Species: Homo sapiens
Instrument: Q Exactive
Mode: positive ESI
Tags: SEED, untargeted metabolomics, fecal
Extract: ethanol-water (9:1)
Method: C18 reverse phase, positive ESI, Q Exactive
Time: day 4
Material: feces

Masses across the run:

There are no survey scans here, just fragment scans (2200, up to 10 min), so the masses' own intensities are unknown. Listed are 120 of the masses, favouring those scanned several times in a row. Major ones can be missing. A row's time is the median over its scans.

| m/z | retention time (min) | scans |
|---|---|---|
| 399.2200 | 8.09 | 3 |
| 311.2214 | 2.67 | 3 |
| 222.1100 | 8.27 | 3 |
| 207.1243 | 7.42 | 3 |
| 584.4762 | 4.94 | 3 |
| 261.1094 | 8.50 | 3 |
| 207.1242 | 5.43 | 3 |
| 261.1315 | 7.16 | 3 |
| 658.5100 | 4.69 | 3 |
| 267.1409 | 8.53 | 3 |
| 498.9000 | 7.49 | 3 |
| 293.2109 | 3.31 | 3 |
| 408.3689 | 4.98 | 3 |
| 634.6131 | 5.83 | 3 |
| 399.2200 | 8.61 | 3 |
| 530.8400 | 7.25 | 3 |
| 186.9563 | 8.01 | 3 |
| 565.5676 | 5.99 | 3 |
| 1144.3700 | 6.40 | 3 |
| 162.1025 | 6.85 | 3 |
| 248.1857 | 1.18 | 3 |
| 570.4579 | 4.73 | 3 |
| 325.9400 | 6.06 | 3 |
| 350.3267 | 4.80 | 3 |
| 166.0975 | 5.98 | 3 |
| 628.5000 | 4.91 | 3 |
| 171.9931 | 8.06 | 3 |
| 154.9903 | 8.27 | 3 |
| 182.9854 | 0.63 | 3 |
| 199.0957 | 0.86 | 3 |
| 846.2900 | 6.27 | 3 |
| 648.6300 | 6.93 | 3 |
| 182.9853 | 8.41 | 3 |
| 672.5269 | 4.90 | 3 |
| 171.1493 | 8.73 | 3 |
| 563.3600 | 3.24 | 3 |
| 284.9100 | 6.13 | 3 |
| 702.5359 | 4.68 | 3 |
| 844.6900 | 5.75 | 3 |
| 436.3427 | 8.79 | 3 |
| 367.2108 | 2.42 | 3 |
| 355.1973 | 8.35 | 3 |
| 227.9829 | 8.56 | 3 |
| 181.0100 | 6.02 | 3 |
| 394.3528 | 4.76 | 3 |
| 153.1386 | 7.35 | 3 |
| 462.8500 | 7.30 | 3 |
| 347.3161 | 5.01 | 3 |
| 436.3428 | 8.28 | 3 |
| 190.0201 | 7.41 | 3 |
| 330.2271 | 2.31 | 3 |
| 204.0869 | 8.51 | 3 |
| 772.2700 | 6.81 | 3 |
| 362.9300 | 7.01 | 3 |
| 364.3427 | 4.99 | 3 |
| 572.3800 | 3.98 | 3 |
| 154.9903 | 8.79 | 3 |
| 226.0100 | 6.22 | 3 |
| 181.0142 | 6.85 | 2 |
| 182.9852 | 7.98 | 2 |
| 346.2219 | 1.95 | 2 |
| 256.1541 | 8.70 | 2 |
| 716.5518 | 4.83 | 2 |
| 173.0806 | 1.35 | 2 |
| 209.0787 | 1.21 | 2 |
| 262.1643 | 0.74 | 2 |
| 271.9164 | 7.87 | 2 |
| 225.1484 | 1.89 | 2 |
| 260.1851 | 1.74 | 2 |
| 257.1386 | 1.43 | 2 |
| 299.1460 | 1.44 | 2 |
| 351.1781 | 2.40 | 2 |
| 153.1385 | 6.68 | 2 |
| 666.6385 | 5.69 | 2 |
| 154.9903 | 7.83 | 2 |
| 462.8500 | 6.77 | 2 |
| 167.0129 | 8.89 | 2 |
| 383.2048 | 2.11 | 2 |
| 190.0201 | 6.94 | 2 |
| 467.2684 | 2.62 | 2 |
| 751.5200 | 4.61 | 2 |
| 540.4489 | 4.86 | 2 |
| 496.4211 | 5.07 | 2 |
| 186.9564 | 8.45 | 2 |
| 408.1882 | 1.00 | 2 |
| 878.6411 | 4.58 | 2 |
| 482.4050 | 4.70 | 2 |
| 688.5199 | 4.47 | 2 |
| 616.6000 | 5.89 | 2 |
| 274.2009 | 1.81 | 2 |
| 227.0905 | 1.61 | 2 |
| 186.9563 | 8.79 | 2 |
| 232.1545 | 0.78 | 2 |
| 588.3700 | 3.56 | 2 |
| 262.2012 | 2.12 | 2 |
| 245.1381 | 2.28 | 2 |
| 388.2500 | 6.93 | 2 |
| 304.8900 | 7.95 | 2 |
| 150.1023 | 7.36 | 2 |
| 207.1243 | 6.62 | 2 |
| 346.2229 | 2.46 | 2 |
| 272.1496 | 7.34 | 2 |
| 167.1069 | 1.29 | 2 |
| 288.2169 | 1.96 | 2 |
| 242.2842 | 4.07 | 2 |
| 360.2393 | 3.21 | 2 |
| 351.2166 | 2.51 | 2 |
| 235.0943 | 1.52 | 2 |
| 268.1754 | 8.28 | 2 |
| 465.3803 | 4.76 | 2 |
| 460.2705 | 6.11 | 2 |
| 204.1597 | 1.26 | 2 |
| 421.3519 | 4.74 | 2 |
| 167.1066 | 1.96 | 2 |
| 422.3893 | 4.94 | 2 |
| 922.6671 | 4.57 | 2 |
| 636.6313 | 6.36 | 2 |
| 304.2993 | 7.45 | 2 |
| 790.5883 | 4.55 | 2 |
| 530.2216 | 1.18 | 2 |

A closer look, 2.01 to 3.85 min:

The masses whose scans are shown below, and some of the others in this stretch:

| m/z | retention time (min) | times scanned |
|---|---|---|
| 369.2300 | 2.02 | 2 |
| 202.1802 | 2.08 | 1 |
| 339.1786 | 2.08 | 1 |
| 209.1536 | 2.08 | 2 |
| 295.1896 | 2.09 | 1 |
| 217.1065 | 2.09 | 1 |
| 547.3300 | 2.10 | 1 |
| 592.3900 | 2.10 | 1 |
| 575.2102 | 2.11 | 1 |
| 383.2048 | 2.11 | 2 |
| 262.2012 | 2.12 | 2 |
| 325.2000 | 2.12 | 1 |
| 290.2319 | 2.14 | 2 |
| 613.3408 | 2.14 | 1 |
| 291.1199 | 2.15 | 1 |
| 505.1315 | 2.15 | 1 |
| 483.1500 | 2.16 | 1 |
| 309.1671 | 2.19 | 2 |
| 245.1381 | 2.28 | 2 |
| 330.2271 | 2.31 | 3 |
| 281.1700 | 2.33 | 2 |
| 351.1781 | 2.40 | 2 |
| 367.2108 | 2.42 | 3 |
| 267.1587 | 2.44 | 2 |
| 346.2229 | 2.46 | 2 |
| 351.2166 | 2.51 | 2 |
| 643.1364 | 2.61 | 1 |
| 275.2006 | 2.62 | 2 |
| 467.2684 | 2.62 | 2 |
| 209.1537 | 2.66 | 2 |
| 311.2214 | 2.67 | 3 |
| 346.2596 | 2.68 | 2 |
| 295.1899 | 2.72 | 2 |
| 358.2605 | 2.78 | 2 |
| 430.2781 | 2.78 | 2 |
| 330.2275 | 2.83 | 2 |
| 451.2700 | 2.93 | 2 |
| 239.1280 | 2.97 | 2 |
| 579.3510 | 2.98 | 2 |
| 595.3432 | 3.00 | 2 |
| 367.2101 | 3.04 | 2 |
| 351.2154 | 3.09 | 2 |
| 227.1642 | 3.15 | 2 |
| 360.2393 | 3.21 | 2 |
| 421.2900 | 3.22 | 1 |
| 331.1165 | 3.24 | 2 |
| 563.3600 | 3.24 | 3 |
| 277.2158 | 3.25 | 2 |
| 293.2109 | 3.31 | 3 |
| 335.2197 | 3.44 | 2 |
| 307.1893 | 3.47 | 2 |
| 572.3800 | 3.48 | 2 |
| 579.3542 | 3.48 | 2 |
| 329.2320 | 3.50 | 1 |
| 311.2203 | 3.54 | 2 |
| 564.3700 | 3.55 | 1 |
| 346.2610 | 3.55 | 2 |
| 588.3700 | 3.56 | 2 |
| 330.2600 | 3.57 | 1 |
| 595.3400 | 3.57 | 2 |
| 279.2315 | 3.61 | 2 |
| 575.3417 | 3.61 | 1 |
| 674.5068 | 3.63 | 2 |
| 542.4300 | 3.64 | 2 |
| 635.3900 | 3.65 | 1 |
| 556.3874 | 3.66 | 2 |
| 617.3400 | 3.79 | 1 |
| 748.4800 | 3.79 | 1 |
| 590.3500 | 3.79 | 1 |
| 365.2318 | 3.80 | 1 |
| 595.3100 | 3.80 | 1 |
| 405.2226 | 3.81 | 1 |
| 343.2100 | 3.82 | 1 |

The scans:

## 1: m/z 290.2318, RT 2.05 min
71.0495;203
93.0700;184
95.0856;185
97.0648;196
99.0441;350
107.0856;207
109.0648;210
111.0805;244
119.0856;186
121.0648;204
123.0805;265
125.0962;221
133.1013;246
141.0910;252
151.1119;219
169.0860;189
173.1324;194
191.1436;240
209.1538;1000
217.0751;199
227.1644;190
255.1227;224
Likely formula C15H28O4 ([M+NH4]+, ion C15H32NO4+). Confidence 0.80.
Peak formulas, by exact mass:
  m/z 71.0495 C4H7O+
  m/z 93.0700 C7H9+
  m/z 95.0856 C7H11+
  m/z 97.0648 C6H9O+
  m/z 99.0441 C5H7O2+
  m/z 107.0856 C8H11+
  m/z 109.0648 C7H9O+
  m/z 111.0805 C7H11O+
  m/z 119.0856 C9H11+
  m/z 121.0648 C8H9O+
  m/z 123.0805 C8H11O+
  m/z 125.0962 C8H13O+
  m/z 133.1013 C10H13+
  m/z 141.0910 C8H13O2+
  m/z 151.1119 C10H15O+
  m/z 173.1324 C13H17+
  m/z 191.1436 C13H19O+
  m/z 209.1538 C13H21O2+
  m/z 227.1644 C13H23O3+

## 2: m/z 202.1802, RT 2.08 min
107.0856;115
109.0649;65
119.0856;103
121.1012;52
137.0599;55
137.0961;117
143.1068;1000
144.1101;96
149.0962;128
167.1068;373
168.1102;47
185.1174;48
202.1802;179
Tentatively Hexanoylcholine, CCCCCC(=O)OCC[N+](C)(C)C (C11H24NO2, [M]+). Confidence 0.60. Likely class: Organonitrogen compounds.
Peak formulas, by exact mass:
  m/z 107.0856 C8H11+
  m/z 109.0649 C7H9O+
  m/z 121.1012 C9H13+
  m/z 143.1068 C8H15O2+ (loss of C3H9N)
  m/z 202.1802 C11H24NO2+ (precursor)
Candidates for C11H24NO2 [M]+, with the chance of each:
  Hexanoylcholine, CCCCCC(=O)OCC[N+](C)(C)C, p=60%
  none of these, p=40%

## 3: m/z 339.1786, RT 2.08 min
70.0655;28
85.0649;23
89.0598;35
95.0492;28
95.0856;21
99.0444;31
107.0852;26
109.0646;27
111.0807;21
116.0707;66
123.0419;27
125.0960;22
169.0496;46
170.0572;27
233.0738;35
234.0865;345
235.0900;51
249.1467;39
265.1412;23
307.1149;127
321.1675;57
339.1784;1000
Likely formula C16H28O6 ([M+Na]+, ion C16H28NaO6+). A better scan would help confirm this. Confidence 0.73.
Peak formulas, by exact mass:
  m/z 85.0649 C5H9O+
  m/z 89.0598 C4H9O2+
  m/z 95.0492 C6H7O+
  m/z 95.0856 C7H11+
  m/z 99.0444 C5H7O2+
  m/z 107.0852 C8H11+
  m/z 109.0646 C7H9O+
  m/z 111.0807 C7H11O+
  m/z 123.0419 C5H8NaO2+
  m/z 125.0960 C8H13O+
  m/z 169.0496 C8H9O4+
  m/z 249.1467 C13H22NaO3+ (loss of C3H6O3)
  m/z 265.1412 C13H22NaO4+ (loss of C3H6O2)
  m/z 321.1675 C16H26NaO5+ (loss of H2O)
  m/z 339.1784 C16H28NaO6+ (precursor)

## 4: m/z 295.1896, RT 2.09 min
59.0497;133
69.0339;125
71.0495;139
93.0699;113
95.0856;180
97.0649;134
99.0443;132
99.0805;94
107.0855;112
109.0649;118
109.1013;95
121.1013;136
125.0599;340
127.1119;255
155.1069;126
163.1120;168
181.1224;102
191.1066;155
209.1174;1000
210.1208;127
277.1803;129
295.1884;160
Likely formula C17H26O4 ([M+H]+, ion C17H27O4+). Confidence 0.87.
Peak formulas, by exact mass:
  m/z 59.0497 C3H7O+
  m/z 69.0339 C4H5O+
  m/z 71.0495 C4H7O+
  m/z 93.0699 C7H9+
  m/z 95.0856 C7H11+
  m/z 97.0649 C6H9O+
  m/z 99.0443 C5H7O2+
  m/z 99.0805 C6H11O+
  m/z 107.0855 C8H11+
  m/z 109.0649 C7H9O+
  m/z 109.1013 C8H13+
  m/z 121.1013 C9H13+
  m/z 125.0599 C7H9O2+
  m/z 127.1119 C8H15O+
  m/z 155.1069 C9H15O2+
  m/z 163.1120 C11H15O+
  m/z 181.1224 C11H17O2+
  m/z 191.1066 C12H15O2+
  m/z 209.1174 C12H17O3+ (loss of C5H10O)
  m/z 277.1803 C17H25O3+ (loss of H2O)
  m/z 295.1884 C17H27O4+ (precursor)

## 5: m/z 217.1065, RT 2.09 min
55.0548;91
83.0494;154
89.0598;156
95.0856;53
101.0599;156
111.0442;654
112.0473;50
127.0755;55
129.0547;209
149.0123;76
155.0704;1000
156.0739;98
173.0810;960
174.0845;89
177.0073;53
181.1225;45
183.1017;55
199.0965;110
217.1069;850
Tentatively Lactone G (AA-DEG), O=C1CCCCC(=O)OCCOCCO1 (C10H16O5, [M+H]+). Confidence 0.61.
Peak formulas, by exact mass:
  m/z 55.0548 C4H7+
  m/z 83.0494 C5H7O+
  m/z 89.0598 C4H9O2+
  m/z 95.0856 C7H11+
  m/z 101.0599 C5H9O2+
  m/z 111.0442 C6H7O2+
  m/z 127.0755 C7H11O2+ (loss of C3H6O3)
  m/z 129.0547 C6H9O3+ (loss of C4H8O2)
  m/z 155.0704 C8H11O3+ (loss of C2H6O2)
  m/z 173.0810 C8H13O4+ (loss of C2H4O)
  m/z 199.0965 C10H15O4+ (loss of H2O)
  m/z 217.1069 C10H17O5+ (precursor)
Candidates for C10H16O5 [M+H]+, with the chance of each:
  Lactone G (AA-DEG), O=C1CCCCC(=O)OCCOCCO1, p=61%
  none of these, p=39%

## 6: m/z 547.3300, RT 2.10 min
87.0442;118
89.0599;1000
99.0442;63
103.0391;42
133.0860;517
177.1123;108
Likely dodecaethylene glycol, OCCOCCOCCOCCOCCOCCOCCOCCOCCOCCOCCOCCO (C24H50O13, [M+H]+). Confidence 0.83. Likely class: Organooxygen compounds.
Peak formulas, by exact mass:
  m/z 87.0442 C4H7O2+
  m/z 89.0599 C4H9O2+ (*CCOCCO)
  m/z 99.0442 C5H7O2+
  m/z 103.0391 C4H7O3+
  m/z 133.0860 C6H13O3+ (*CCOCCOCCO)
  m/z 177.1123 C8H17O4+ (*CCOCCOCCOCCO)
Candidates for C24H50O13 [M+H]+, with the chance of each:
  dodecaethylene glycol, OCCOCCOCCOCCOCCOCCOCCOCCOCCOCCOCCOCCO, p=83%
  none of these, p=17%

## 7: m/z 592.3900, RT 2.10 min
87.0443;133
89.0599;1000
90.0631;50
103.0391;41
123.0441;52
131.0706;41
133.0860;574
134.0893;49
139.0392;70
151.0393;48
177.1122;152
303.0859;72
Likely formula C26H54O13 ([M+NH4]+, ion C26H58NO13+). Confidence 0.75. Likely class: Organooxygen compounds.
Peak formulas, by exact mass:
  m/z 87.0443 C4H7O2+
  m/z 89.0599 C4H9O2+
  m/z 103.0391 C4H7O3+
  m/z 123.0441 C7H7O2+
  m/z 131.0706 C6H11O3+
  m/z 133.0860 C6H13O3+
  m/z 139.0392 C7H7O3+
  m/z 151.0393 C8H7O3+
  m/z 177.1122 C8H17O4+
Candidates for C26H54O13 [M+NH4]+, with the chance of each:
  CCOCCOCCOCCOCCOCCOCCOCCOCCOCCOCCOCCOCCO, p=43%
  OCCOCCOCCOCCOCCOCCCCOCCOCCOCCOCCOCCOCCO, p=5%
  none of these, p=52%

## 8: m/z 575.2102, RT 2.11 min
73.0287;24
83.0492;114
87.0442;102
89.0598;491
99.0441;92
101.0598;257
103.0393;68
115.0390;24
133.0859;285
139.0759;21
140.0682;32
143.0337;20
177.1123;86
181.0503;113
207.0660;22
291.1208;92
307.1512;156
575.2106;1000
Likely Lyoniside, COc1cc(C2c3c(cc(OC)c(O)c3OC)CC(CO)C2COC2OCC(O)C(O)C2O)cc(OC)c1O or a close isomer (C27H36O12, [M+Na]+). Confidence 0.77.
Peak formulas, by exact mass:
  m/z 73.0287 C3H5O2+
  m/z 83.0492 C5H7O+
  m/z 87.0442 C4H7O2+
  m/z 89.0598 C4H9O2+
  m/z 99.0441 C5H7O2+
  m/z 101.0598 C5H9O2+
  m/z 103.0393 C4H7O3+
  m/z 115.0390 C5H7O3+
  m/z 133.0859 C6H13O3+
  m/z 139.0759 C8H11O2+
  m/z 143.0337 C6H7O4+
  m/z 177.1123 C8H17O4+
  m/z 181.0503 C9H9O4+
  m/z 207.0660 C11H11O4+
  m/z 291.1208 C14H20NaO5+
  m/z 307.1512 C15H24NaO5+
  m/z 575.2106 C27H36NaO12+ (precursor)
Candidates for C27H36O12 [M+Na]+, with the chance of each:
  Lyoniside, COc1cc(C2c3c(cc(OC)c(O)c3OC)CC(CO)C2COC2OCC(O)C(O)C2O)cc(OC)c1O, p=35%
  none of these, p=65%

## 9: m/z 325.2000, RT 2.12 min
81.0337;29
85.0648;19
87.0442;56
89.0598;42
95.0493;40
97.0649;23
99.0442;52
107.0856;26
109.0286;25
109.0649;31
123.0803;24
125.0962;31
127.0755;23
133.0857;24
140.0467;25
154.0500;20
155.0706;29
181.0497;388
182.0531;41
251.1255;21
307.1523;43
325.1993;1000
The ion is C18H29O5+. A better scan would help confirm this. Confidence 0.93.
Peak formulas, by exact mass:
  m/z 81.0337 C5H5O+
  m/z 85.0648 C5H9O+
  m/z 87.0442 C4H7O2+
  m/z 95.0493 C6H7O+
  m/z 97.0649 C6H9O+
  m/z 99.0442 C5H7O2+
  m/z 107.0856 C8H11+
  m/z 109.0286 C6H5O2+
  m/z 109.0649 C7H9O+
  m/z 123.0803 C8H11O+
  m/z 125.0962 C8H13O+
  m/z 127.0755 C7H11O2+
  m/z 155.0706 C8H11O3+
  m/z 181.0497 C9H9O4+
  m/z 325.1993 C18H29O5+ (precursor)

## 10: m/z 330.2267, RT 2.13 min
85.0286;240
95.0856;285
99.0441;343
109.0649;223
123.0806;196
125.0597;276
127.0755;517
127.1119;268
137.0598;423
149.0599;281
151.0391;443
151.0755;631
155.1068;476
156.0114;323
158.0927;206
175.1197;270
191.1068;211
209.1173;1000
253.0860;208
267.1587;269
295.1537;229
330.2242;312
Best ion formula, uncertain: C17H32NO5+. Confidence 0.79.
Peak formulas, by exact mass:
  m/z 85.0286 C4H5O2+
  m/z 95.0856 C7H11+
  m/z 99.0441 C5H7O2+
  m/z 109.0649 C7H9O+
  m/z 123.0806 C8H11O+
  m/z 125.0597 C7H9O2+
  m/z 127.0755 C7H11O2+
  m/z 127.1119 C8H15O+
  m/z 137.0598 C8H9O2+
  m/z 149.0599 C9H9O2+
  m/z 151.0391 C8H7O3+
  m/z 151.0755 C9H11O2+
  m/z 155.1068 C9H15O2+
  m/z 267.1587 C15H23O4+
  m/z 330.2242 C17H32NO5+ (precursor)

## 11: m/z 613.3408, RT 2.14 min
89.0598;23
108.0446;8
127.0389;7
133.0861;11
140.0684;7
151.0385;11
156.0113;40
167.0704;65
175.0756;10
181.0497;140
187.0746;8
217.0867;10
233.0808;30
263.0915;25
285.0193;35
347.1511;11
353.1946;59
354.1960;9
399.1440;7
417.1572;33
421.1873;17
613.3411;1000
Likely HO-PEG13-OH, OCCOCCOCCOCCOCCOCCOCCOCCOCCOCCOCCOCCOCCO (C26H54O14, [M+Na]+). Confidence 0.73. Likely class: Organooxygen compounds. This ion alone may not settle the call.
Peak formulas, by exact mass:
  m/z 89.0598 C4H9O2+ (*CCOCCO)
  m/z 127.0389 C6H7O3+
  m/z 133.0861 C6H13O3+ (*CCOCCOCCO)
  m/z 151.0385 C8H7O3+
  m/z 167.0704 C9H11O3+
  m/z 175.0756 C11H11O2+
  m/z 181.0497 C9H9O4+
  m/z 187.0746 C12H11O2+
  m/z 217.0867 C13H13O3+
  m/z 233.0808 C13H13O4+
  m/z 263.0915 C14H15O5+
  m/z 613.3411 C26H54NaO14+ (precursor)

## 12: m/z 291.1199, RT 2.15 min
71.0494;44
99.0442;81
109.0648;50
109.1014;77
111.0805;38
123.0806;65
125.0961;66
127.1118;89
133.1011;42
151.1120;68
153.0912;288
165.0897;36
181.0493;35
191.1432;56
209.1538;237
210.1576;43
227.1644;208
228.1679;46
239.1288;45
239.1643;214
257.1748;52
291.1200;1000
Likely formula C14H20O5 ([M+Na]+, ion C14H20NaO5+). Confidence 0.75.
Peak formulas, by exact mass:
  m/z 71.0494 C4H7O+
  m/z 99.0442 C5H7O2+
  m/z 109.0648 C7H9O+
  m/z 109.1014 C8H13+
  m/z 111.0805 C7H11O+
  m/z 123.0806 C8H11O+
  m/z 125.0961 C8H13O+
  m/z 127.1118 C8H15O+
  m/z 133.1011 C10H13+
  m/z 151.1120 C10H15O+
  m/z 153.0912 C9H13O2+
  m/z 181.0493 C9H9O4+
  m/z 239.1288 C13H19O4+ (loss of CHNaO)
  m/z 291.1200 C14H20NaO5+ (precursor)

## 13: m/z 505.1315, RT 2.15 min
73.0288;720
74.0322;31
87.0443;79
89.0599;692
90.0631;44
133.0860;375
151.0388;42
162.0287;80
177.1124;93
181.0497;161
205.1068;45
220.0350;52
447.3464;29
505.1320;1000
Tentatively 4-Hydroxy-2-methoxyphenol 1-O-(6-O-syringoyl)glucoside, COc1cc(O)ccc1OC1OC(COC(=O)c2cc(OC)c(O)c(OC)c2)C(O)C(O)C1O or a related isomer (C22H26O12, [M+Na]+). Confidence 0.52.
Peak formulas, by exact mass:
  m/z 73.0288 C3H5O2+
  m/z 87.0443 C4H7O2+
  m/z 89.0599 C4H9O2+
  m/z 133.0860 C6H13O3+
  m/z 151.0388 C8H7O3+
  m/z 162.0287 C7H7NaO3+•
  m/z 177.1124 C8H17O4+
  m/z 181.0497 C9H9O4+
  m/z 205.1068 C9H17O5+
  m/z 505.1320 C22H26NaO12+ (precursor)
Candidates for C22H26O12 [M+Na]+, with the chance of each:
  4-Hydroxy-2-methoxyphenol 1-O-(6-O-syringoyl)glucoside, COc1cc(O)ccc1OC1OC(COC(=O)c2cc(OC)c(O)c(OC)c2)C(O)C(O)C1O, p=18%
  COc1cc(OC2OC(COC(=O)c3cc(OC)c(O)c(OC)c3)C(O)C(O)C2O)ccc1O, p=12%
  none of these, p=70%

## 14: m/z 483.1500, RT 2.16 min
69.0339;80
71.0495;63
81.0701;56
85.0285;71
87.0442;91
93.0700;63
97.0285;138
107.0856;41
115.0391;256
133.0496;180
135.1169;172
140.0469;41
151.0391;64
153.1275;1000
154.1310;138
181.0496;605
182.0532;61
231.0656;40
Appears at about the same time as scan 13, and the two masses fit one molecule, C22H26O12, as [M+Na]+ there and [M+H]+ here. That would make the ion C22H27O12+.
Peak formulas, by exact mass:
  m/z 69.0339 C4H5O+
  m/z 71.0495 C4H7O+
  m/z 81.0701 C6H9+
  m/z 85.0285 C4H5O2+
  m/z 87.0442 C4H7O2+
  m/z 93.0700 C7H9+
  m/z 97.0285 C5H5O2+
  m/z 107.0856 C8H11+
  m/z 115.0391 C5H7O3+
  m/z 133.0496 C5H9O4+
  m/z 135.1169 C10H15+
  m/z 151.0391 C8H7O3+
  m/z 153.1275 C10H17O+
  m/z 181.0496 C9H9O4+
  m/z 231.0656 C13H11O4+
Candidates for C22H26O12 [M+H]+, with the chance of each:
  COc1cc(OC2OC(COC(=O)c3cc(OC)c(O)c(OC)c3)C(O)C(O)C2O)ccc1O, p=13%
  4-Hydroxy-2-methoxyphenol 1-O-(6-O-syringoyl)glucoside, COc1cc(O)ccc1OC1OC(COC(=O)c2cc(OC)c(O)c(OC)c2)C(O)C(O)C1O, p=7%
  none of these, p=80%

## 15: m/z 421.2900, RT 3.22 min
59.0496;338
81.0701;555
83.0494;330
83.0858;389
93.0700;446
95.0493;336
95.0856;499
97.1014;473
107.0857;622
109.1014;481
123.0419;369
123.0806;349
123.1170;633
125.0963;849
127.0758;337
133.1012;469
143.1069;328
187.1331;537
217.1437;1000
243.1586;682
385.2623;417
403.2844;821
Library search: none. Formula: undetermined. Low-mass fragments fit 143.1069 C8H15O2+, 133.1012 C10H13+, 127.0758 C7H11O2+, 123.1170 C9H15+, 109.1014 C8H13+, 107.0857 C8H11+, 97.1014 C7H13+, 95.0856 C7H11+, 95.0493 C6H7O+, 93.0700 C7H9+, 83.0858 C6H11+, 83.0494 C5H7O+, 81.0701 C6H9+, 59.0496 C3H7O+.

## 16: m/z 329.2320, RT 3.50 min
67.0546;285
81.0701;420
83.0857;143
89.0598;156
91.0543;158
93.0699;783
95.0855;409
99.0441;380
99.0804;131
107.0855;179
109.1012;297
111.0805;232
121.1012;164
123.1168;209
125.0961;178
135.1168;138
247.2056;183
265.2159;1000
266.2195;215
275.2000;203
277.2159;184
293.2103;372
Level 3: related to the [M+H]+ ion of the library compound, O=C(O)CCCCCCCCCCC(=O)CCCCC(=O)O, with +CH2 (+14.0157 Da). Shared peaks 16, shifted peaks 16. Formula C18H32O5, [M+H]+. The scaffold is a hypothesis.
Peak formulas, by exact mass:
  m/z 67.0546 C5H7+
  m/z 81.0701 C6H9+
  m/z 83.0857 C6H11+
  m/z 91.0543 C7H7+
  m/z 93.0699 C7H9+
  m/z 95.0855 C7H11+
  m/z 99.0804 C6H11O+
  m/z 107.0855 C8H11+
  m/z 109.1012 C8H13+
  m/z 111.0805 C7H11O+
  m/z 121.1012 C9H13+
  m/z 123.1168 C9H15+
  m/z 125.0961 C8H13O+
  m/z 135.1168 C10H15+
  m/z 247.2056 C17H27O+
  m/z 265.2159 C17H29O2+ (loss of CH2O2 + H2O)
  m/z 275.2000 C18H27O2+ (loss of 3 H2O)
  m/z 293.2103 C18H29O3+ (loss of 2 H2O)

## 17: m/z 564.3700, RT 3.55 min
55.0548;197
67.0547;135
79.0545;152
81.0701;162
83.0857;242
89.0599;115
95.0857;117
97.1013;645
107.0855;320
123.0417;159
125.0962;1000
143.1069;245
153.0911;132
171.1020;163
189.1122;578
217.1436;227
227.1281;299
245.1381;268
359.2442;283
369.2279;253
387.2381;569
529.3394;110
Likely formula C28H50O10 ([M+NH4]+, ion C28H54NO10+). Confidence 0.94.
Peak formulas, by exact mass:
  m/z 55.0548 C4H7+
  m/z 67.0547 C5H7+
  m/z 79.0545 C6H7+
  m/z 81.0701 C6H9+
  m/z 83.0857 C6H11+
  m/z 89.0599 C4H9O2+
  m/z 95.0857 C7H11+
  m/z 97.1013 C7H13+
  m/z 107.0855 C8H11+
  m/z 125.0962 C8H13O+
  m/z 143.1069 C8H15O2+
  m/z 153.0911 C9H13O2+
  m/z 171.1020 C9H15O3+
  m/z 189.1122 C9H17O4+
  m/z 217.1436 C11H21O4+
  m/z 227.1281 C12H19O4+
  m/z 245.1381 C12H21O5+
  m/z 359.2442 C19H35O6+
  m/z 387.2381 C20H35O7+
  m/z 529.3394 C28H49O9+ (loss of H2O + NH3)

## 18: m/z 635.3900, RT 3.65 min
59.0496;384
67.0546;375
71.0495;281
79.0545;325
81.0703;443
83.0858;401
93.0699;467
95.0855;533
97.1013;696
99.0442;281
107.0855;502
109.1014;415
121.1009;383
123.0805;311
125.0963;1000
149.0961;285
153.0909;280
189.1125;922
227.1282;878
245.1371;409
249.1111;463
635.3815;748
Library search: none. Ranked ion formulas (unconfirmed): C34H55N2O9+ 0.10; C32H60O10P+ 0.09. Low-mass fragments fit 121.1009 C9H13+, 109.1014 C8H13+, 107.0855 C8H11+, 97.1013 C7H13+, 95.0855 C7H11+, 93.0699 C7H9+, 83.0858 C6H11+, 81.0703 C6H9+, 79.0545 C6H7+, 71.0495 C4H7O+, 67.0546 C5H7+, 59.0496 C3H7O+.

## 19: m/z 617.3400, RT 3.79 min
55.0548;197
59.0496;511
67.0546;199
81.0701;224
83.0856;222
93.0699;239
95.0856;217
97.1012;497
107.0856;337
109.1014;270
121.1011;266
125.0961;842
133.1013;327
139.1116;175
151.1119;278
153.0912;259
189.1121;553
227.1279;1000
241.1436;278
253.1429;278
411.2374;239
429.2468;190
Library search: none. Formula: undetermined. Low-mass fragments fit 133.1013 C10H13+, 121.1011 C9H13+, 109.1014 C8H13+, 107.0856 C8H11+, 97.1012 C7H13+, 95.0856 C7H11+, 93.0699 C7H9+, 83.0856 C6H11+, 81.0701 C6H9+, 67.0546 C5H7+, 59.0496 C3H7O+, 55.0548 C4H7+.

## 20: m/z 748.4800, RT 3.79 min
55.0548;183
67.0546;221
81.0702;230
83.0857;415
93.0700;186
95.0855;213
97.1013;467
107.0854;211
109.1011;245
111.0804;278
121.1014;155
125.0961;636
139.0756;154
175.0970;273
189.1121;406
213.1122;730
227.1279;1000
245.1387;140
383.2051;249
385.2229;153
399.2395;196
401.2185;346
Likely formula C38H66O13 ([M+NH4]+, ion C38H70NO13+). Confidence 0.76.
Peak formulas, by exact mass:
  m/z 55.0548 C4H7+
  m/z 67.0546 C5H7+
  m/z 81.0702 C6H9+
  m/z 83.0857 C6H11+
  m/z 93.0700 C7H9+
  m/z 95.0855 C7H11+
  m/z 97.1013 C7H13+
  m/z 107.0854 C8H11+
  m/z 109.1011 C8H13+
  m/z 111.0804 C7H11O+
  m/z 121.1014 C9H13+
  m/z 125.0961 C8H13O+
  m/z 139.0756 C8H11O2+
  m/z 175.0970 C8H15O4+
  m/z 189.1121 C9H17O4+
  m/z 213.1122 C11H17O4+
  m/z 227.1279 C12H19O4+
  m/z 245.1387 C12H21O5+
  m/z 383.2051 C20H31O7+
  m/z 385.2229 C20H33O7+
  m/z 399.2395 C21H35O7+
  m/z 401.2185 C20H33O8+

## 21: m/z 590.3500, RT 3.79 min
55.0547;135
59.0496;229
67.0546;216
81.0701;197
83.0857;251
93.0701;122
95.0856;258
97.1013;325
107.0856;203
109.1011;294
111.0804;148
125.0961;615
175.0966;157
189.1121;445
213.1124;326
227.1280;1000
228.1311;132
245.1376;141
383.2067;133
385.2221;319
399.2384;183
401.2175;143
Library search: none. Formula: undetermined. Low-mass fragments fit 109.1011 C8H13+, 107.0856 C8H11+, 97.1013 C7H13+, 95.0856 C7H11+, 93.0701 C7H9+, 83.0857 C6H11+, 81.0701 C6H9+, 67.0546 C5H7+, 59.0496 C3H7O+, 55.0547 C4H7+.

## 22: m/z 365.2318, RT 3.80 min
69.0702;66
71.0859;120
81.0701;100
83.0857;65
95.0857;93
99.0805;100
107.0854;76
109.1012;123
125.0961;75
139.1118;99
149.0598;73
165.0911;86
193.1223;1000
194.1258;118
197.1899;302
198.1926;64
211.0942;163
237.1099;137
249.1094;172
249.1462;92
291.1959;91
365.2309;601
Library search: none. Ranked ion formulas (unconfirmed): C21H33O5+ 0.23. Low-mass fragments fit 109.1012 C8H13+, 107.0854 C8H11+, 95.0857 C7H11+, 83.0857 C6H11+, 81.0701 C6H9+, 71.0859 C5H11+, 69.0702 C5H9+.

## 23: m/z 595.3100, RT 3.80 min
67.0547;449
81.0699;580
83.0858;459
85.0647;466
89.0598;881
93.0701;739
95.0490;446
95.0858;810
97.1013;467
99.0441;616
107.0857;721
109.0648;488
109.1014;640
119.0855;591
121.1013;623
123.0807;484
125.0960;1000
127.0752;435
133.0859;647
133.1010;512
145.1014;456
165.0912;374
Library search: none. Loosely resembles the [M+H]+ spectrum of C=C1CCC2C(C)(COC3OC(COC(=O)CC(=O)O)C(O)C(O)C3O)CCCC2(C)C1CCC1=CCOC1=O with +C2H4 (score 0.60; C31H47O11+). Ranked ion formulas (unconfirmed): C31H47O11+ 0.45. Low-mass fragments fit 145.1014 C11H13+, 133.1010 C10H13+, 123.0807 C8H11O+, 121.1013 C9H13+, 119.0855 C9H11+, 109.1014 C8H13+, 107.0857 C8H11+, 97.1013 C7H13+, 95.0858 C7H11+, 93.0701 C7H9+, 89.0598 C4H9O2+, 83.0858 C6H11+, 81.0699 C6H9+, 67.0547 C5H7+. Possible markers: 89.0598 (polyethylene glycol unit).

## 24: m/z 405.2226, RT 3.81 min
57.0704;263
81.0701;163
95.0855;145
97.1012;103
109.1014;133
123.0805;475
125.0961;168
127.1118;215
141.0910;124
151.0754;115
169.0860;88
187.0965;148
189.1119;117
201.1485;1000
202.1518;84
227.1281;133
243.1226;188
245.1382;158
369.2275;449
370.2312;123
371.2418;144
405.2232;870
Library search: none. Formula: undetermined. Low-mass fragments fit 109.1014 C8H13+, 97.1012 C7H13+, 95.0855 C7H11+, 81.0701 C6H9+, 57.0704 C4H9+.

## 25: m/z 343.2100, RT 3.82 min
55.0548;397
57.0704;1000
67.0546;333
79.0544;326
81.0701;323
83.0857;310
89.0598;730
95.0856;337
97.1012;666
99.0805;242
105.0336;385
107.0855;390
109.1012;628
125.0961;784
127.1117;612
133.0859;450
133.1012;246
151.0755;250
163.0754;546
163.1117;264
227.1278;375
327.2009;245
Likely formula C18H30O6 ([M+H]+, ion C18H31O6+). Confidence 0.80.
Peak formulas, by exact mass:
  m/z 55.0548 C4H7+
  m/z 57.0704 C4H9+
  m/z 67.0546 C5H7+
  m/z 79.0544 C6H7+
  m/z 81.0701 C6H9+
  m/z 83.0857 C6H11+
  m/z 89.0598 C4H9O2+
  m/z 95.0856 C7H11+
  m/z 97.1012 C7H13+
  m/z 99.0805 C6H11O+
  m/z 105.0336 C7H5O+
  m/z 107.0855 C8H11+
  m/z 109.1012 C8H13+
  m/z 125.0961 C8H13O+
  m/z 127.1117 C8H15O+
  m/z 133.0859 C6H13O3+
  m/z 133.1012 C10H13+
  m/z 151.0755 C9H11O2+
  m/z 163.0754 C10H11O2+
  m/z 163.1117 C11H15O+
  m/z 227.1278 C12H19O4+

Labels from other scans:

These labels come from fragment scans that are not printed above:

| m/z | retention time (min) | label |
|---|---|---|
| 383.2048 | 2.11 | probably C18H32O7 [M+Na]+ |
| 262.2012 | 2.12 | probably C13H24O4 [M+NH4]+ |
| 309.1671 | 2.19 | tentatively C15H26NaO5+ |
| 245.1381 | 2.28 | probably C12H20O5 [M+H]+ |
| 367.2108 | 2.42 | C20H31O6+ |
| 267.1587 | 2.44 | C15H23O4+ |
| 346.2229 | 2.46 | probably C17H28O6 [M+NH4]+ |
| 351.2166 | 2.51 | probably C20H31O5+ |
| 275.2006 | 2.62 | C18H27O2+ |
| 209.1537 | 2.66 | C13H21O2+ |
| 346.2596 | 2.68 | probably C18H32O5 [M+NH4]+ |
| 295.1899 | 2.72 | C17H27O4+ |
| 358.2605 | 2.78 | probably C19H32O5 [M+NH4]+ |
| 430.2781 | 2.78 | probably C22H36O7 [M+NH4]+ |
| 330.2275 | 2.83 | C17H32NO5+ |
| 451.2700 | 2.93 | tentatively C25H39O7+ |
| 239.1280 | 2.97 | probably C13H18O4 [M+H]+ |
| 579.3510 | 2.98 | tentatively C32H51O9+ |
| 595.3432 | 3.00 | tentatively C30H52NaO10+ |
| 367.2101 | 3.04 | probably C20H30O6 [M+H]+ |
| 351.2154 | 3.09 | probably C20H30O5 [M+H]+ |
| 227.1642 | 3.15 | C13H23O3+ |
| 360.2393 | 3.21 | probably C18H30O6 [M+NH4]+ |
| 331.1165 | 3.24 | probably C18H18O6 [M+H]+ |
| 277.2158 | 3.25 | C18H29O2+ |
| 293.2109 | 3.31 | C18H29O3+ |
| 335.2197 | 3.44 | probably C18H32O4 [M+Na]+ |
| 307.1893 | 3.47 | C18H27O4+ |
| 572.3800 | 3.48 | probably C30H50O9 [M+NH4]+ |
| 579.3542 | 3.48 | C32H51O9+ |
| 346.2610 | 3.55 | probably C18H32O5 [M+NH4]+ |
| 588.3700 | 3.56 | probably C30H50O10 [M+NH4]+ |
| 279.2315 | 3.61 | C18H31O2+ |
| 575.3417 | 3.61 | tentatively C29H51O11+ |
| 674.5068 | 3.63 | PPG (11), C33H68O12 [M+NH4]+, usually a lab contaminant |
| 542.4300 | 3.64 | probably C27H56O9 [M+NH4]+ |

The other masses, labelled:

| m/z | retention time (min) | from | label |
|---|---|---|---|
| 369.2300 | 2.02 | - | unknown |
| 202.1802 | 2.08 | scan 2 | tentatively Hexanoylcholine, C11H24NO2 [M]+ |
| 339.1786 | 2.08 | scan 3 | probably C16H28O6 [M+Na]+ |
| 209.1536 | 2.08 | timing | probably [M+H-2H2O]+ of the molecule that gives 262.2012 (C13H24O4) |
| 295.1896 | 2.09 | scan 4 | probably C17H26O4 [M+H]+ |
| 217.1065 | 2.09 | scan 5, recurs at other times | tentatively Lactone G (AA-DEG), C10H16O5 [M+H]+, usually a lab contaminant (perhaps background, or a peak's tail) |
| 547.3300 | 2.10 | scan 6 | likely dodecaethylene glycol, C24H50O13 [M+H]+, usually a lab contaminant |
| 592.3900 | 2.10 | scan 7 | probably C26H54O13 [M+NH4]+, in a PEG-type series, so probably a contaminant |
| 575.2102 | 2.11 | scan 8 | likely Lyoniside or an isomer, C27H36O12 [M+Na]+ |
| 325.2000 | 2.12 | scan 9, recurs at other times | probably C18H29O5+ (perhaps background, or a peak's tail) |
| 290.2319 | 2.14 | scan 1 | probably C15H28O4 [M+NH4]+ |
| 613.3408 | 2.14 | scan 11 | likely HO-PEG13-OH, C26H54O14 [M+Na]+, usually a lab contaminant |
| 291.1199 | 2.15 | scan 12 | probably C14H20O5 [M+Na]+ |
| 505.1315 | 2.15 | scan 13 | tentatively 4-Hydroxy-2-methoxyphenol 1-O-(6-O-syringoyl)glucoside or an isomer, C22H26O12 [M+Na]+ |
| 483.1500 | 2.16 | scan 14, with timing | probably [M+H]+ of the molecule that gives 505.1315 (C22H26O12) |
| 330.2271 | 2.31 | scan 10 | tentatively C17H32NO5+ |
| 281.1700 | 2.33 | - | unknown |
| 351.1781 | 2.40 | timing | probably [M+Na]+ of the molecule that gives 346.2229 (C17H28O6) |
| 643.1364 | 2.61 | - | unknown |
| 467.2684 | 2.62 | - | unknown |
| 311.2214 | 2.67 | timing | probably [M+H-H2O]+ of the molecule that gives 346.2596 (C18H32O5) |
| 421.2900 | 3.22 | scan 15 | unknown |
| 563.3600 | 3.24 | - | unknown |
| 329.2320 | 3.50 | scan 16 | probably C18H32O5 [M+H]+ |
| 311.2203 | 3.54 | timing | probably [M+H-H2O]+ of the molecule that gives 329.2320 (C18H32O5) |
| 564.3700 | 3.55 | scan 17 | probably C28H50O10 [M+NH4]+ |
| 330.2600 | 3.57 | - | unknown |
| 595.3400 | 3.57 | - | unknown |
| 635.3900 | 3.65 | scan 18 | unknown |
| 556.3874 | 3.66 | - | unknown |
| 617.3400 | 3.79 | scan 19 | unknown |
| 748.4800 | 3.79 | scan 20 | probably C38H66O13 [M+NH4]+ |
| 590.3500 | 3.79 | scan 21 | unknown |
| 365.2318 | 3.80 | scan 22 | unknown |
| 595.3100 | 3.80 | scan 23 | unknown |
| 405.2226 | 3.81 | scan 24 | unknown |
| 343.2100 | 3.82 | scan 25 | probably C18H30O6 [M+H]+ |

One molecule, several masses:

- At 2.12 min, 2 masses probably come from one molecule, C13H24O4: 262.2012 [M+NH4]+ and 209.1536 [M+H-2H2O]+.
- At 2.15 min, 2 masses probably come from one molecule, tentatively 4-Hydroxy-2-methoxyphenol 1-O-(6-O-syringoyl)glucoside or an isomer (C22H26O12): 505.1315 [M+Na]+ and 483.1500 [M+H]+.
- At 2.46 min, 2 masses probably come from one molecule, C17H28O6: 346.2229 [M+NH4]+ and 351.1781 [M+Na]+.
- At 2.68 min, 2 masses probably come from one molecule, C18H32O5: 346.2596 [M+NH4]+ and 311.2214 [M+H-H2O]+.
- At 3.50 min, 2 masses probably come from one molecule, C18H32O5: 329.2320 [M+H]+ and 311.2203 [M+H-H2O]+.